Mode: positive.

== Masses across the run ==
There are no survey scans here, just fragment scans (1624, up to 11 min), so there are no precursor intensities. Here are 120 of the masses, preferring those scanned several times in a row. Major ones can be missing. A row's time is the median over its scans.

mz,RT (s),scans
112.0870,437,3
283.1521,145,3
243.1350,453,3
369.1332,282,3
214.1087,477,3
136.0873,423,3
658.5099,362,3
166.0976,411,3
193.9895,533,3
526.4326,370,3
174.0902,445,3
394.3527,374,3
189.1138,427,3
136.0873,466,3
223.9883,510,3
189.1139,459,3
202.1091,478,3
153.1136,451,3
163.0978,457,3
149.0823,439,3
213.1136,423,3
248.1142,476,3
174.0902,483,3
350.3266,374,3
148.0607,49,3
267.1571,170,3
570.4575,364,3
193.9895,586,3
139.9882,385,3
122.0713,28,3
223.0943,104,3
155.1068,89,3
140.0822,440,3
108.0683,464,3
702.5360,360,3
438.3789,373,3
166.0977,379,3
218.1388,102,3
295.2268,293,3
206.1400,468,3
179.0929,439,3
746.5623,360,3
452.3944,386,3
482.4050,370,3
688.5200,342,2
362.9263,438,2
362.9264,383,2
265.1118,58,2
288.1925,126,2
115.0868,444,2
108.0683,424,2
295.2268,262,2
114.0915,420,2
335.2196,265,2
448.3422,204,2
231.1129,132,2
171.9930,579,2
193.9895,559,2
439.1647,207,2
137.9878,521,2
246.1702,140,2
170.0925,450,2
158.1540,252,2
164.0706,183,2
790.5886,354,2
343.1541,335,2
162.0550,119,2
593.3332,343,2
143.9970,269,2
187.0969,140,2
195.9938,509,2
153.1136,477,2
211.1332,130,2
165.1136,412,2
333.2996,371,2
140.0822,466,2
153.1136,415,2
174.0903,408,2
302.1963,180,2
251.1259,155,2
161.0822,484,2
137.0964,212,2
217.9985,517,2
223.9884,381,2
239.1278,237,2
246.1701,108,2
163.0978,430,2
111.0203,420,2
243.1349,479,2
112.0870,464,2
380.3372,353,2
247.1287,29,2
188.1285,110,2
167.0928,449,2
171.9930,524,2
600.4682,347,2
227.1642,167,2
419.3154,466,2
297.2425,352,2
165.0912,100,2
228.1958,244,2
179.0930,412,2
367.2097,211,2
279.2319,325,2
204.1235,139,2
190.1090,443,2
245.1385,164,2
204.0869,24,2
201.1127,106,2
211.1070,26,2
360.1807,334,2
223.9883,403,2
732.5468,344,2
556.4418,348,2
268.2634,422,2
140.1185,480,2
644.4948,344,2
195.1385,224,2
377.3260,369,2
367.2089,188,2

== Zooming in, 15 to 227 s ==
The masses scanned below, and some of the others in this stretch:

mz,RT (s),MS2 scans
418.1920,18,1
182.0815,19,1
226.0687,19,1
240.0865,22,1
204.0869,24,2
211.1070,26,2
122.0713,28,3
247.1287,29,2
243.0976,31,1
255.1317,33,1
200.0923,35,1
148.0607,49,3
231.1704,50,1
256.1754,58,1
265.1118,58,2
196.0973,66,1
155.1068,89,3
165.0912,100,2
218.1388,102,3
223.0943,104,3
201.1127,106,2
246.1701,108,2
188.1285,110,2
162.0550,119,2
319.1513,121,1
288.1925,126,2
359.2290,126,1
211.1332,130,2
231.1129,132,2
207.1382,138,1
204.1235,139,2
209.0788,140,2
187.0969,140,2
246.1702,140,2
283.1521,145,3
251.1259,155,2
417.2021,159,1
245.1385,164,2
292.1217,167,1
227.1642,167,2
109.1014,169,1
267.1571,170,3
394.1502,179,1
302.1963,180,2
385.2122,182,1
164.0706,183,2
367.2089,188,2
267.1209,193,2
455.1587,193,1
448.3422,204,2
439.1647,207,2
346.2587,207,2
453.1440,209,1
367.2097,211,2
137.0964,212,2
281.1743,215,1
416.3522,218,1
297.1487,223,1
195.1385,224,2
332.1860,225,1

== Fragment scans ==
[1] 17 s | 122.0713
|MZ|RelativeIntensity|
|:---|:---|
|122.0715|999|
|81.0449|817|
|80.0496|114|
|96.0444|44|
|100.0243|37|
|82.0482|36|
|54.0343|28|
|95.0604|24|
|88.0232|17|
The ion is C6H8N3+. Confidence 1.00.
Assigned peaks:
- 122.0715 = C6H8N3+ (precursor)
- 81.0449 = C4H5N2+
- 80.0496 = C5H6N+

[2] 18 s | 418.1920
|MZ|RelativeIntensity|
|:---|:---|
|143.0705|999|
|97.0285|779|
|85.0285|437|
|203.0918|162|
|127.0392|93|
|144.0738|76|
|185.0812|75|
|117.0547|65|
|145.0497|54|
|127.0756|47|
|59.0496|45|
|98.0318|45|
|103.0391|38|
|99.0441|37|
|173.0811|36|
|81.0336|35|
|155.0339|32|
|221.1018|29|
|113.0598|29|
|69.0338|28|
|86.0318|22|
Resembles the [M+NH4]+ spectrum of Palatinose (OCC1OC(OCC2OC(O)(CO)C(O)C2O)C(O)C(O)C1O, m/z 360.1500); the precursor differs by +C3H6O. So [M+NH4]+ of C15H28O12. The scaffold is a hypothesis.
Assigned peaks:
- 221.1018 = C9H17O6+
- 203.0918 = C9H15O5+
- 185.0812 = C9H13O4+
- 173.0811 = C8H13O4+
- 155.0339 = C7H7O4+
- 145.0497 = C6H9O4+
- 143.0705 = C7H11O3+
- 127.0756 = C7H11O2+
- 127.0392 = C6H7O3+
- 113.0598 = C6H9O2+
- 103.0391 = C4H7O3+
- 99.0441 = C5H7O2+
- 97.0285 = C5H5O2+
- 85.0285 = C4H5O2+
- 81.0336 = C5H5O+
- 69.0338 = C4H5O+

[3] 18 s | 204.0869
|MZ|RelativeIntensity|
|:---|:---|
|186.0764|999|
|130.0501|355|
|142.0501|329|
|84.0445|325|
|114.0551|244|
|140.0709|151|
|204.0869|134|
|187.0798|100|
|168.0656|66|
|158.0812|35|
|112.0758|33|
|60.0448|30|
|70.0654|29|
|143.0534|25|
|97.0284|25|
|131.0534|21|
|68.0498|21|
Likely formula C8H13NO5 ([M+H]+, ion C8H14NO5+). Confidence 0.85. Class: Carboxylic acids and derivatives.
Assigned peaks:
- 204.0869 = C8H14NO5+ (precursor)
- 186.0764 = C8H12NO4+
- 168.0656 = C8H10NO3+
- 142.0501 = C6H8NO3+
- 140.0709 = C7H10NO2+
- 130.0501 = C5H8NO3+
- 114.0551 = C5H8NO2+
- 84.0445 = C4H6NO+

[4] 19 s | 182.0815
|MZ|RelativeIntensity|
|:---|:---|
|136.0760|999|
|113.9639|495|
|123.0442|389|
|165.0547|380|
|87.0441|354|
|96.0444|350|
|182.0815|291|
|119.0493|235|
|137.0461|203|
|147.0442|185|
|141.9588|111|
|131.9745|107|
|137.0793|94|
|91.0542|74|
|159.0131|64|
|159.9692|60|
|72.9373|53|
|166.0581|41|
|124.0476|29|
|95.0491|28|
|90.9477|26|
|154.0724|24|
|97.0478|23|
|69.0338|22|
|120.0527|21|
[M+H]+ of C9H11NO3; best candidate, uncertain: Tyrosine, NC(Cc1ccc(O)cc1)C(=O)O. Confidence 0.68.
Assigned peaks:
- 182.0815 = C9H12NO3+ (precursor)
- 165.0547 = C9H9O3+
- 147.0442 = C9H7O2+
- 136.0760 = C8H10NO+
- 123.0442 = C7H7O2+
- 119.0493 = C8H7O+
- 96.0444 = C5H6NO+
- 91.0542 = C7H7+
- 87.0441 = C4H7O2+
Possible structures for C9H11NO3 [M+H]+ (probability):
- Tyrosine, NC(Cc1ccc(O)cc1)C(=O)O, p=0.68
- other, p=0.32

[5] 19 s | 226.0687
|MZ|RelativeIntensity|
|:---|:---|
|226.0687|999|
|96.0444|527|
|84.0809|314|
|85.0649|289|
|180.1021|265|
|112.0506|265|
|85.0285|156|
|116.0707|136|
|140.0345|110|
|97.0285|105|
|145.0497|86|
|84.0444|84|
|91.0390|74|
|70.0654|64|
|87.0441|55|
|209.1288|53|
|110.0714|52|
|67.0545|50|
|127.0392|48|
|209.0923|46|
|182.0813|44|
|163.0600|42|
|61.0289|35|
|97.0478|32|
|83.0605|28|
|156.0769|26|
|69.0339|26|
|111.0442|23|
Elutes with scan 3, and together they fit one molecule, C8H13NO5, as [M+H]+ there and [M+Na]+ here. So this ion is probably C8H13NNaO5+.
Assigned peaks:
- 226.0687 = C8H13NNaO5+ (precursor)
- 163.0600 = C6H11O5+
- 145.0497 = C6H9O4+
- 140.0345 = C6H6NO3+
- 127.0392 = C6H7O3+
- 116.0707 = C5H10NO2+
- 111.0442 = C6H7O2+
- 97.0285 = C5H5O2+
- 96.0444 = C5H6NO+
- 91.0390 = C3H7O3+
- 87.0441 = C4H7O2+
- 85.0649 = C5H9O+
- 85.0285 = C4H5O2+
- 84.0809 = C5H10N+
- 84.0444 = C4H6NO+
- 70.0654 = C4H8N+
- 69.0339 = C4H5O+
- 67.0545 = C5H7+
- 61.0289 = C2H5O2+

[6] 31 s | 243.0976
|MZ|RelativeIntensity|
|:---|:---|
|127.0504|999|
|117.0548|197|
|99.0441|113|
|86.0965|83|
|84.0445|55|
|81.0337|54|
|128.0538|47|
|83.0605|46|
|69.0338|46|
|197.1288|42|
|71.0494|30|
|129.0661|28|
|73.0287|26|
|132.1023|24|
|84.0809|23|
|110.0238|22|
Level 2: Thymidine | C10H14N2O5 | [M+H]+ | n1(C2CC(O)C(CO)O2)cc(C)c(=O)[nH]c1=O. Compound class: Nucleosides, nucleotides, and analogues > Pyrimidine nucleosides.
Assigned peaks:
- 127.0504 = C5H7N2O2+ (*n1cc(C)c(=O)[nH]c1=O)
- 117.0548 = C5H9O3+ (*C1CC(O)C(CO)O1)
- 110.0238 = C5H4NO2+
- 99.0441 = C5H7O2+
- 84.0445 = C4H6NO+
- 81.0337 = C5H5O+
- 73.0287 = C3H5O2+
- 71.0494 = C4H7O+
- 69.0338 = C4H5O+

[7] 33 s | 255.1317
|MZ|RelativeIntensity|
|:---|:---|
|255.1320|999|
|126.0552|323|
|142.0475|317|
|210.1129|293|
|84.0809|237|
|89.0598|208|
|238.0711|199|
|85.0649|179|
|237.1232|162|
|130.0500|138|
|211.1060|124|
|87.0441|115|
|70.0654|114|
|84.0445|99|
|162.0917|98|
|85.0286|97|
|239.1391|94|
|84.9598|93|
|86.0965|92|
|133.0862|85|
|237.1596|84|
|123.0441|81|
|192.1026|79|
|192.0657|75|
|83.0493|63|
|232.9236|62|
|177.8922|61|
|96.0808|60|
Likely formula C10H20N2O4 ([M+Na]+, ion C10H20N2NaO4+). Confidence 0.91. Class: Carboxylic acids and derivatives.
Assigned peaks:
- 255.1320 = C10H20N2NaO4+ (precursor)
- 211.1060 = C8H16N2NaO3+
- 162.0917 = C10H12NO+
- 142.0475 = C4H9NNaO3+
- 133.0862 = C6H13O3+
- 130.0500 = C5H8NO3+
- 126.0552 = C6H8NO2+
- 123.0441 = C7H7O2+
- 96.0808 = C6H10N+
- 89.0598 = C4H9O2+
- 87.0441 = C4H7O2+
- 86.0965 = C5H12N+
- 85.0649 = C5H9O+
- 85.0286 = C4H5O2+
- 84.0809 = C5H10N+
- 84.0445 = C4H6NO+
- 83.0493 = C5H7O+
- 70.0654 = C4H8N+

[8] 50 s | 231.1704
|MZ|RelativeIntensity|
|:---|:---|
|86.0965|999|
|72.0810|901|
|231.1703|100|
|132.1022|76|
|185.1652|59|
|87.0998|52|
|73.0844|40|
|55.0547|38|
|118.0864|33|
[M+H]+, C11H22N2O3, CCC(C)C(NC(=O)C(N)C(C)C)C(=O)O, ValylIsoleucine [level 2] Alternative with the same formula: Leucylvaline (CC(C)CC(N)C(=O)NC(C(=O)O)C(C)C). Compound class: Organic acids and derivatives > Carboxylic acids and derivatives.
Assigned peaks:
- 231.1703 = C11H23N2O3+ (precursor)
- 185.1652 = C10H21N2O+
- 132.1022 = C6H14NO2+
- 86.0965 = C5H12N+
- 72.0810 = C4H10N+
- 55.0547 = C4H7+

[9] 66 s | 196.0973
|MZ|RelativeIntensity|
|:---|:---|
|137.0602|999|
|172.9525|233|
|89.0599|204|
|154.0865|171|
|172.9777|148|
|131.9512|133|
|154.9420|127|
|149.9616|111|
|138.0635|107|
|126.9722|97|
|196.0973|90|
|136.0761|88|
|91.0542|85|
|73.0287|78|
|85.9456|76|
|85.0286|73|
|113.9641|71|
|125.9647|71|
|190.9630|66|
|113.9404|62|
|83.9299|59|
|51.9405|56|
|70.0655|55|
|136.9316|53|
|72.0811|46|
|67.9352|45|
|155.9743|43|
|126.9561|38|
N-Acetyldopamine, CC(=O)NCCc1ccc(O)c(O)c1; C10H13NO3, [M+H]+. No standard was run. Confidence 0.93. Class: Phenols.
Assigned peaks:
- 196.0973 = C10H14NO3+ (precursor)
- 154.0865 = C8H12NO2+
- 137.0602 = C8H9O2+ (*CCc1ccc(O)c(O)c1)
- 136.0761 = C8H10NO+
- 91.0542 = C7H7+ benzyl/tropylium
- 89.0599 = C4H9O2+
- 85.0286 = C4H5O2+
- 73.0287 = C3H5O2+
- 72.0811 = C4H10N+
- 70.0655 = C4H8N+
Possible structures for C10H13NO3 [M+H]+ (probability):
- N-Acetyldopamine, CC(=O)NCCc1ccc(O)c(O)c1, p=0.93
- other, p=0.07

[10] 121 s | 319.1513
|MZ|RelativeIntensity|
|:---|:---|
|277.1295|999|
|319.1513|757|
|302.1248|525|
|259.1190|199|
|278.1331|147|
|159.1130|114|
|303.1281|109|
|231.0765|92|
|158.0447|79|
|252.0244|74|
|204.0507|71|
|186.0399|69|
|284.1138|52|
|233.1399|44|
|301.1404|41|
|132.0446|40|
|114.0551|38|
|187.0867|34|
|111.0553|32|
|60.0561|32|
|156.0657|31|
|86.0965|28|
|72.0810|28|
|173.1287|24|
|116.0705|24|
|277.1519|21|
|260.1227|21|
Ion formula probably C14H19N6O3+. Confidence 0.77.
Assigned peaks:
- 319.1513 = C14H19N6O3+ (precursor)
- 302.1248 = C14H16N5O3+
- 301.1404 = C14H17N6O2+
- 284.1138 = C14H14N5O2+
- 277.1295 = C13H17N4O3+
- 259.1190 = C13H15N4O2+
- 233.1399 = C12H17N4O+
- 231.0765 = C12H11N2O3+
- 159.1130 = C7H15N2O2+
- 132.0446 = C8H6NO+

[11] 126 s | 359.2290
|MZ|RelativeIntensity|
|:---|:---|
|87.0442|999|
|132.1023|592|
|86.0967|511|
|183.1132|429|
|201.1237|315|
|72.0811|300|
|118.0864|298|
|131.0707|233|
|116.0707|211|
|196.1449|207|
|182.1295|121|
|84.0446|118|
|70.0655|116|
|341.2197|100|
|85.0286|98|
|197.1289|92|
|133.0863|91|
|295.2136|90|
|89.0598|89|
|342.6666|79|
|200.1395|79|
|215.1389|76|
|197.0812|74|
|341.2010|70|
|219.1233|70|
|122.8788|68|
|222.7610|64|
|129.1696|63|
Likely formula C16H30N4O5 ([M+H]+, ion C16H31N4O5+). Confidence 0.97.
Assigned peaks:
- 341.2197 = C16H29N4O4+
- 295.2136 = C15H27N4O2+
- 219.1233 = C10H19O5+
- 215.1389 = C10H19N2O3+
- 201.1237 = C9H17N2O3+
- 200.1395 = C9H18N3O2+
- 197.1289 = C10H17N2O2+
- 197.0812 = C10H13O4+
- 196.1449 = C10H18N3O+
- 183.1132 = C9H15N2O2+
- 182.1295 = C9H16N3O+
- 133.0863 = C6H13O3+
- 132.1023 = C6H14NO2+
- 131.0707 = C6H11O3+
- 118.0864 = C5H12NO2+
- 116.0707 = C5H10NO2+
- 89.0598 = C4H9O2+
- 87.0442 = C4H7O2+
- 86.0967 = C5H12N+
- 85.0286 = C4H5O2+
- 84.0446 = C4H6NO+
- 72.0811 = C4H10N+
- 70.0655 = C4H8N+

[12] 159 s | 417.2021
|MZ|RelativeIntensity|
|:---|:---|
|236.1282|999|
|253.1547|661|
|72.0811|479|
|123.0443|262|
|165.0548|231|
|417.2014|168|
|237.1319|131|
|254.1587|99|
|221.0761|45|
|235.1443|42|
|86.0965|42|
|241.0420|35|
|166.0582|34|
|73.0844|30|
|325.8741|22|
Likely formula C22H28N2O6 ([M+H]+, ion C22H29N2O6+). Confidence 0.97. Class: Phenols.
Assigned peaks:
- 417.2014 = C22H29N2O6+ (precursor)
- 253.1547 = C13H21N2O3+
- 236.1282 = C13H18NO3+
- 235.1443 = C13H19N2O2+
- 221.0761 = C7H13N2O6+
- 165.0548 = C9H9O3+
- 123.0443 = C7H7O2+
- 86.0965 = C5H12N+
- 72.0811 = C4H10N+
Possible structures for C22H28N2O6 [M+H]+ (probability):
- O=C(CCc1ccc(O)c(O)c1)NCCCCNC(=O)CCc1ccc(O)c(O)c1 (in silico), p=0.20
- O=C(CCc1ccc(O)cc1O)NCCCCNC(=O)CCc1ccc(O)cc1O, p=0.04
- other, p=0.76

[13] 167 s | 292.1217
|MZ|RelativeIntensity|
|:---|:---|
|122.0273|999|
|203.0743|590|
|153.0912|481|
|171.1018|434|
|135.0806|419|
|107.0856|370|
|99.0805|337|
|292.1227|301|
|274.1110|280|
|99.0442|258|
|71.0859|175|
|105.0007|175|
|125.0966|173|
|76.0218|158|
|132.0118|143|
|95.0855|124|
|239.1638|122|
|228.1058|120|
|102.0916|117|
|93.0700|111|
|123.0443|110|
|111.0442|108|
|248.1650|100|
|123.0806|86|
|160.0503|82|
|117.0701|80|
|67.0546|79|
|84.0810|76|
Likely formula C12H21NO5S ([M+H]+, ion C12H22NO5S+). Confidence 0.85. Class: Carboxylic acids and derivatives.
Assigned peaks:
- 292.1227 = C12H22NO5S+ (precursor)
- 274.1110 = C12H20NO4S+
- 228.1058 = C11H18NO2S+
- 203.0743 = C9H15O3S+
- 171.1018 = C9H15O3+
- 153.0912 = C9H13O2+
- 135.0806 = C9H11O+
- 132.0118 = C4H6NO2S+
- 125.0966 = C8H13O+
- 123.0806 = C8H11O+
- 123.0443 = C7H7O2+
- 122.0273 = C3H8NO2S+
- 117.0701 = C9H9+
- 111.0442 = C6H7O2+
- 107.0856 = C8H11+
- 105.0007 = C3H5O2S+
- 102.0916 = C5H12NO+
- 99.0805 = C6H11O+
- 99.0442 = C5H7O2+
- 95.0855 = C7H11+
- 93.0700 = C7H9+
- 84.0810 = C5H10N+
- 76.0218 = C2H6NS+
- 71.0859 = C5H11+
- 67.0546 = C5H7+

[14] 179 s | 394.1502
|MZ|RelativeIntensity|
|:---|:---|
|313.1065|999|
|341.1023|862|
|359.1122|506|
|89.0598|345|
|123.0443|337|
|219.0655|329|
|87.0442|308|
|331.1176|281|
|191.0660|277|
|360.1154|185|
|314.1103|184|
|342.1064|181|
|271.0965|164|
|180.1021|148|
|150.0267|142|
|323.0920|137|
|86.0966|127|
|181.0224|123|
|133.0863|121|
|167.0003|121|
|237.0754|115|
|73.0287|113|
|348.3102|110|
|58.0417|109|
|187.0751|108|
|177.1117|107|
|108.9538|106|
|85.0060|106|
Likely formula C19H20O8 ([M+NH4]+, ion C19H24NO8+). Confidence 0.92.
Assigned peaks:
- 359.1122 = C19H19O7+
- 341.1023 = C19H17O6+
- 331.1176 = C18H19O6+
- 323.0920 = C19H15O5+
- 313.1065 = C18H17O5+
- 271.0965 = C16H15O4+
- 237.0754 = C12H13O5+
- 219.0655 = C12H11O4+
- 187.0751 = C12H11O2+
- 180.1021 = C10H14NO2+
- 177.1117 = C8H17O4+
- 133.0863 = C6H13O3+
- 123.0443 = C7H7O2+
- 89.0598 = C4H9O2+
- 87.0442 = C4H7O2+
- 73.0287 = C3H5O2+

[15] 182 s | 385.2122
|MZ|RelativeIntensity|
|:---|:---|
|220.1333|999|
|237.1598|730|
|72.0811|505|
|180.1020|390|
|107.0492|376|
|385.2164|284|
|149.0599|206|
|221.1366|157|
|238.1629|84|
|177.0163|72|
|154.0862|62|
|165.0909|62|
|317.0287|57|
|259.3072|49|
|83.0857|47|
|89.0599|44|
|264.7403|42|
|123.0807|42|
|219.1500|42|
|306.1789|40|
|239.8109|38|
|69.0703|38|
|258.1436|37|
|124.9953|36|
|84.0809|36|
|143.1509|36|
The ion is C22H29N2O4+. Confidence 0.98.
Assigned peaks:
- 385.2164 = C22H29N2O4+ (precursor)
- 237.1598 = C13H21N2O2+
- 220.1333 = C13H18NO2+
- 219.1500 = C13H19N2O+
- 180.1020 = C10H14NO2+
- 165.0909 = C10H13O2+
- 154.0862 = C8H12NO2+
- 149.0599 = C9H9O2+
- 123.0807 = C8H11O+
- 107.0492 = C7H7O+
- 83.0857 = C6H11+
- 72.0811 = C4H10N+

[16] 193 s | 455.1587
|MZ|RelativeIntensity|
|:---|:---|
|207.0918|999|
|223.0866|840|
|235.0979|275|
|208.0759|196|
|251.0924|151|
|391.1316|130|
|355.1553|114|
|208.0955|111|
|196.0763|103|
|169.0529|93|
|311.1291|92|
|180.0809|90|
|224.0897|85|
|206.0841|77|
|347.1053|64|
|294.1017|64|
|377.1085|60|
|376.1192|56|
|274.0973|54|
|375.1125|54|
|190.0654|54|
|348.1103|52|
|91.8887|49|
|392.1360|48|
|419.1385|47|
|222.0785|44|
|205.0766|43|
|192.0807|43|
Likely formula C22H23ClN6O3 ([M+H]+, ion C22H24ClN6O3+). Confidence 0.96. Class: Azoles.
Assigned peaks:
- 419.1385 = C22H20ClN6O+
- 375.1125 = C20H16ClN6+
- 355.1553 = C22H19N4O+
- 347.1053 = C20H16ClN4+
- 311.1291 = C20H15N4+
- 274.0973 = C17H12N3O+
- 251.0924 = C14H11N4O+
- 235.0979 = C14H11N4+
- 223.0866 = C14H11N2O+
- 222.0785 = C12H8N5+
- 208.0759 = C14H10NO+
- 207.0918 = C14H11N2+
- 205.0766 = C14H9N2+
- 196.0763 = C13H10NO+
- 192.0807 = C14H10N+
- 190.0654 = C14H8N+
- 180.0809 = C13H10N+
- 169.0529 = C8H10ClN2+

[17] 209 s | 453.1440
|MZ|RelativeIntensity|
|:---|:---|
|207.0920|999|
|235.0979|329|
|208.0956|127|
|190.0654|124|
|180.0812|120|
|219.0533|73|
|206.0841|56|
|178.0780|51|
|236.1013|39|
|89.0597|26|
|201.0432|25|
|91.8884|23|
The ion is C22H22ClN6O3+. Confidence 0.93.
Assigned peaks:
- 235.0979 = C14H11N4+
- 219.0533 = C8H12ClN2O3+
- 207.0920 = C14H11N2+
- 190.0654 = C14H8N+
- 180.0812 = C13H10N+

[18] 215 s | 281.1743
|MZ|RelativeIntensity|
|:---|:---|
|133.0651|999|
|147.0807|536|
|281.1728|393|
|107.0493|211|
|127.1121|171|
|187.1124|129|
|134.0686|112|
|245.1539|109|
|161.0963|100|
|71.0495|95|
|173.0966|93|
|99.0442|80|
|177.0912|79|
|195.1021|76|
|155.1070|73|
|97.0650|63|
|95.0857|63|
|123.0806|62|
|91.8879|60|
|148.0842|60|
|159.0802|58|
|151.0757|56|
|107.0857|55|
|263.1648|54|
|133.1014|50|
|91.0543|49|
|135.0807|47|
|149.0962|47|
The ion is C16H25O4+. Confidence 0.98.
Assigned peaks:
- 281.1728 = C16H25O4+ (precursor)
- 263.1648 = C16H23O3+
- 245.1539 = C16H21O2+
- 195.1021 = C11H15O3+
- 187.1124 = C13H15O+
- 177.0912 = C11H13O2+
- 161.0963 = C11H13O+
- 155.1070 = C9H15O2+
- 151.0757 = C9H11O2+
- 149.0962 = C10H13O+
- 147.0807 = C10H11O+
- 135.0807 = C9H11O+
- 133.1014 = C10H13+
- 133.0651 = C9H9O+
- 127.1121 = C8H15O+
- 123.0806 = C8H11O+
- 107.0857 = C8H11+
- 107.0493 = C7H7O+
- 99.0442 = C5H7O2+
- 97.0650 = C6H9O+
- 95.0857 = C7H11+
- 91.0543 = C7H7+
- 71.0495 = C4H7O+

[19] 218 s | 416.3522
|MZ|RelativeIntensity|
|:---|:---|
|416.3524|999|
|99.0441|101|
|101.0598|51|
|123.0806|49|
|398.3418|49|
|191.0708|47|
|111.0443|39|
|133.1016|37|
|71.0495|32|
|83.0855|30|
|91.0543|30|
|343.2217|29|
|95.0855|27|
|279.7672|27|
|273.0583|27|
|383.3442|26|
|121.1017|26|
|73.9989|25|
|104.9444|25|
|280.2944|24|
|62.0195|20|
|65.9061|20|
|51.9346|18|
The ion is C27H46NO2+. Confidence 0.96.
Assigned peaks:
- 416.3524 = C27H46NO2+ (precursor)
- 398.3418 = C27H44NO+
- 133.1016 = C10H13+
- 123.0806 = C8H11O+
- 121.1017 = C9H13+
- 111.0443 = C6H7O2+
- 101.0598 = C5H9O2+
- 99.0441 = C5H7O2+
- 95.0855 = C7H11+
- 91.0543 = C7H7+
- 83.0855 = C6H11+
- 71.0495 = C4H7O+
Possible structures for C27H45NO2 [M+H]+ (probability):
- Hupehenine, CC1CCC2C(C)C3CCC4C(CC5C4CC(O)C4CC(O)CCC45C)C3CN2C1, p=0.13
- CC(C)CCCC(C)C1CCC2C3CCC4CC(=NO)C5OC5C4(C)C3CCC12C, p=0.08
- CC(C)CCCC(C)C1CCC2C3CC(=NO)C4=CC(O)CCC4(C)C3CCC12C, p=0.04
- other, p=0.75

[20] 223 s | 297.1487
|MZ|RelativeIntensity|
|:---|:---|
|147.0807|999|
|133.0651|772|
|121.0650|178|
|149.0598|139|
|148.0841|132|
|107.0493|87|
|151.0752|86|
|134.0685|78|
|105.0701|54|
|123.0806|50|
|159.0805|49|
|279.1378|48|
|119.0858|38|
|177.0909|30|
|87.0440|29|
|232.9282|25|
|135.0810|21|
The ion is C19H21O3+. Confidence 1.00.
Assigned peaks:
- 279.1378 = C19H19O2+
- 159.0805 = C11H11O+
- 151.0752 = C9H11O2+
- 149.0598 = C9H9O2+
- 147.0807 = C10H11O+
- 133.0651 = C9H9O+
- 123.0806 = C8H11O+
- 121.0650 = C8H9O+
- 107.0493 = C7H7O+
- 105.0701 = C8H9+

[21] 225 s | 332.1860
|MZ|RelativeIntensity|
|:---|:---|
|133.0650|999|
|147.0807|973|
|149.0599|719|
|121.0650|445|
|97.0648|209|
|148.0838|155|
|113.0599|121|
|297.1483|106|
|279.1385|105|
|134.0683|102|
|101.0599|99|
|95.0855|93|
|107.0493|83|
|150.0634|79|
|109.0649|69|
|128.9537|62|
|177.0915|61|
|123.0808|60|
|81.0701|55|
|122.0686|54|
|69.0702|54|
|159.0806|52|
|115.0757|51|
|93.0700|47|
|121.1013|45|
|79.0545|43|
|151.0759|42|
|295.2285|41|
Likely formula C19H22O4 ([M+NH4]+, ion C19H26NO4+). Confidence 0.98. Class: Diarylheptanoids.
Assigned peaks:
- 297.1483 = C19H21O3+
- 279.1385 = C19H19O2+
- 177.0915 = C11H13O2+
- 159.0806 = C11H11O+
- 151.0759 = C9H11O2+
- 149.0599 = C9H9O2+
- 147.0807 = C10H11O+
- 133.0650 = C9H9O+
- 123.0808 = C8H11O+
- 121.1013 = C9H13+
- 121.0650 = C8H9O+
- 115.0757 = C6H11O2+
- 113.0599 = C6H9O2+
- 109.0649 = C7H9O+
- 107.0493 = C7H7O+
- 101.0599 = C5H9O2+
- 97.0648 = C6H9O+
- 95.0855 = C7H11+
- 93.0700 = C7H9+
- 81.0701 = C6H9+
- 79.0545 = C6H7+
- 69.0702 = C5H9+

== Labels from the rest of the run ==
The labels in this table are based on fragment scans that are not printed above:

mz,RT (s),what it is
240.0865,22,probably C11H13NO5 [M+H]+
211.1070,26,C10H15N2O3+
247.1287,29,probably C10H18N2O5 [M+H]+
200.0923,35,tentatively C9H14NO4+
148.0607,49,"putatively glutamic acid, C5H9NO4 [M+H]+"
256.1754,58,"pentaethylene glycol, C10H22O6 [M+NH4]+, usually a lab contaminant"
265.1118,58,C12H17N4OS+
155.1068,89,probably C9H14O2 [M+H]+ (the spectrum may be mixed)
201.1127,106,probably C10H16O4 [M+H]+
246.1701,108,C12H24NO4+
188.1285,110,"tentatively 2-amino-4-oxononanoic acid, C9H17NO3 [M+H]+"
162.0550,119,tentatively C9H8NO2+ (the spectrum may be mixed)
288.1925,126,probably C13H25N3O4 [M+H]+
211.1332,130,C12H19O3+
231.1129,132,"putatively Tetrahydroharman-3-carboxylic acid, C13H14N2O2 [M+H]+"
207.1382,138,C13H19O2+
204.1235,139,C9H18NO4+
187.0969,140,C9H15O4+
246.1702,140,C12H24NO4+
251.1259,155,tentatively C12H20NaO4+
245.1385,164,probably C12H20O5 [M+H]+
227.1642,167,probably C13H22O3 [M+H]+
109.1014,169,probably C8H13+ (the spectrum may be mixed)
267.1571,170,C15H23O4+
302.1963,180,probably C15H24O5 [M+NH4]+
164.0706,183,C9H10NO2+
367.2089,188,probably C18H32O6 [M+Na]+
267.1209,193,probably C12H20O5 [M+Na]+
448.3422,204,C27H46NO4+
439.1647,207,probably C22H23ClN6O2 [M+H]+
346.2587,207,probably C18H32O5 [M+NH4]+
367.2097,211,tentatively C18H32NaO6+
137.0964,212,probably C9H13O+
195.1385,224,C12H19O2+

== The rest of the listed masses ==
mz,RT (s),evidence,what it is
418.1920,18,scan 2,probably C15H28O12 [M+NH4]+
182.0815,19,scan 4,"tentatively Tyrosine, C9H11NO3 [M+H]+"
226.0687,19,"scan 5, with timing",probably [M+Na]+ of the molecule that gives 204.0869 (C8H13NO5)
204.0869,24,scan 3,probably C8H13NO5 [M+H]+
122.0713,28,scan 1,C6H8N3+
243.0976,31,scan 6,"putatively Thymidine, C10H14N2O5 [M+H]+"
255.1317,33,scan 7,probably C10H20N2O4 [M+Na]+
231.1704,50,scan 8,"putatively ValylIsoleucine or an isomer, C11H22N2O3 [M+H]+"
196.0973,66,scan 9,"N-Acetyldopamine, C10H13NO3 [M+H]+"
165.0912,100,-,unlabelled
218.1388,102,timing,probably [M+NH4]+ of the molecule that gives 201.1127 (C10H16O4)
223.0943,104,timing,probably [M+Na]+ of the molecule that gives 201.1127 (C10H16O4)
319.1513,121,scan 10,tentatively C14H19N6O3+
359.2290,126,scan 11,probably C16H30N4O5 [M+H]+
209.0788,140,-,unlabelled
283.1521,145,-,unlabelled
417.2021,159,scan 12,probably C22H28N2O6 [M+H]+
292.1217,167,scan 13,probably C12H21NO5S [M+H]+
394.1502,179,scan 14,probably C19H20O8 [M+NH4]+
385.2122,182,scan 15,C22H29N2O4+
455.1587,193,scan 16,probably C22H23ClN6O3 [M+H]+
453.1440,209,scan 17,C22H22ClN6O3+
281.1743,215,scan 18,C16H25O4+
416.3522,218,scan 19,C27H46NO2+
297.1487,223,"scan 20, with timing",probably [M+H-H2O]+ of the molecule that gives 332.1860 (C19H22O4)
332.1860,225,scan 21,probably C19H22O4 [M+NH4]+

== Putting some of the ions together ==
- At 24 s, 2 masses probably come from one molecule, C8H13NO5: 204.0869 [M+H]+ and 226.0687 [M+Na]+.
- At 106 s, 3 masses probably come from one molecule, C10H16O4: 201.1127 [M+H]+, 223.0943 [M+Na]+ and 218.1388 [M+NH4]+.
- At 225 s, 2 masses probably come from one molecule, C19H22O4: 332.1860 [M+NH4]+ and 297.1487 [M+H-H2O]+.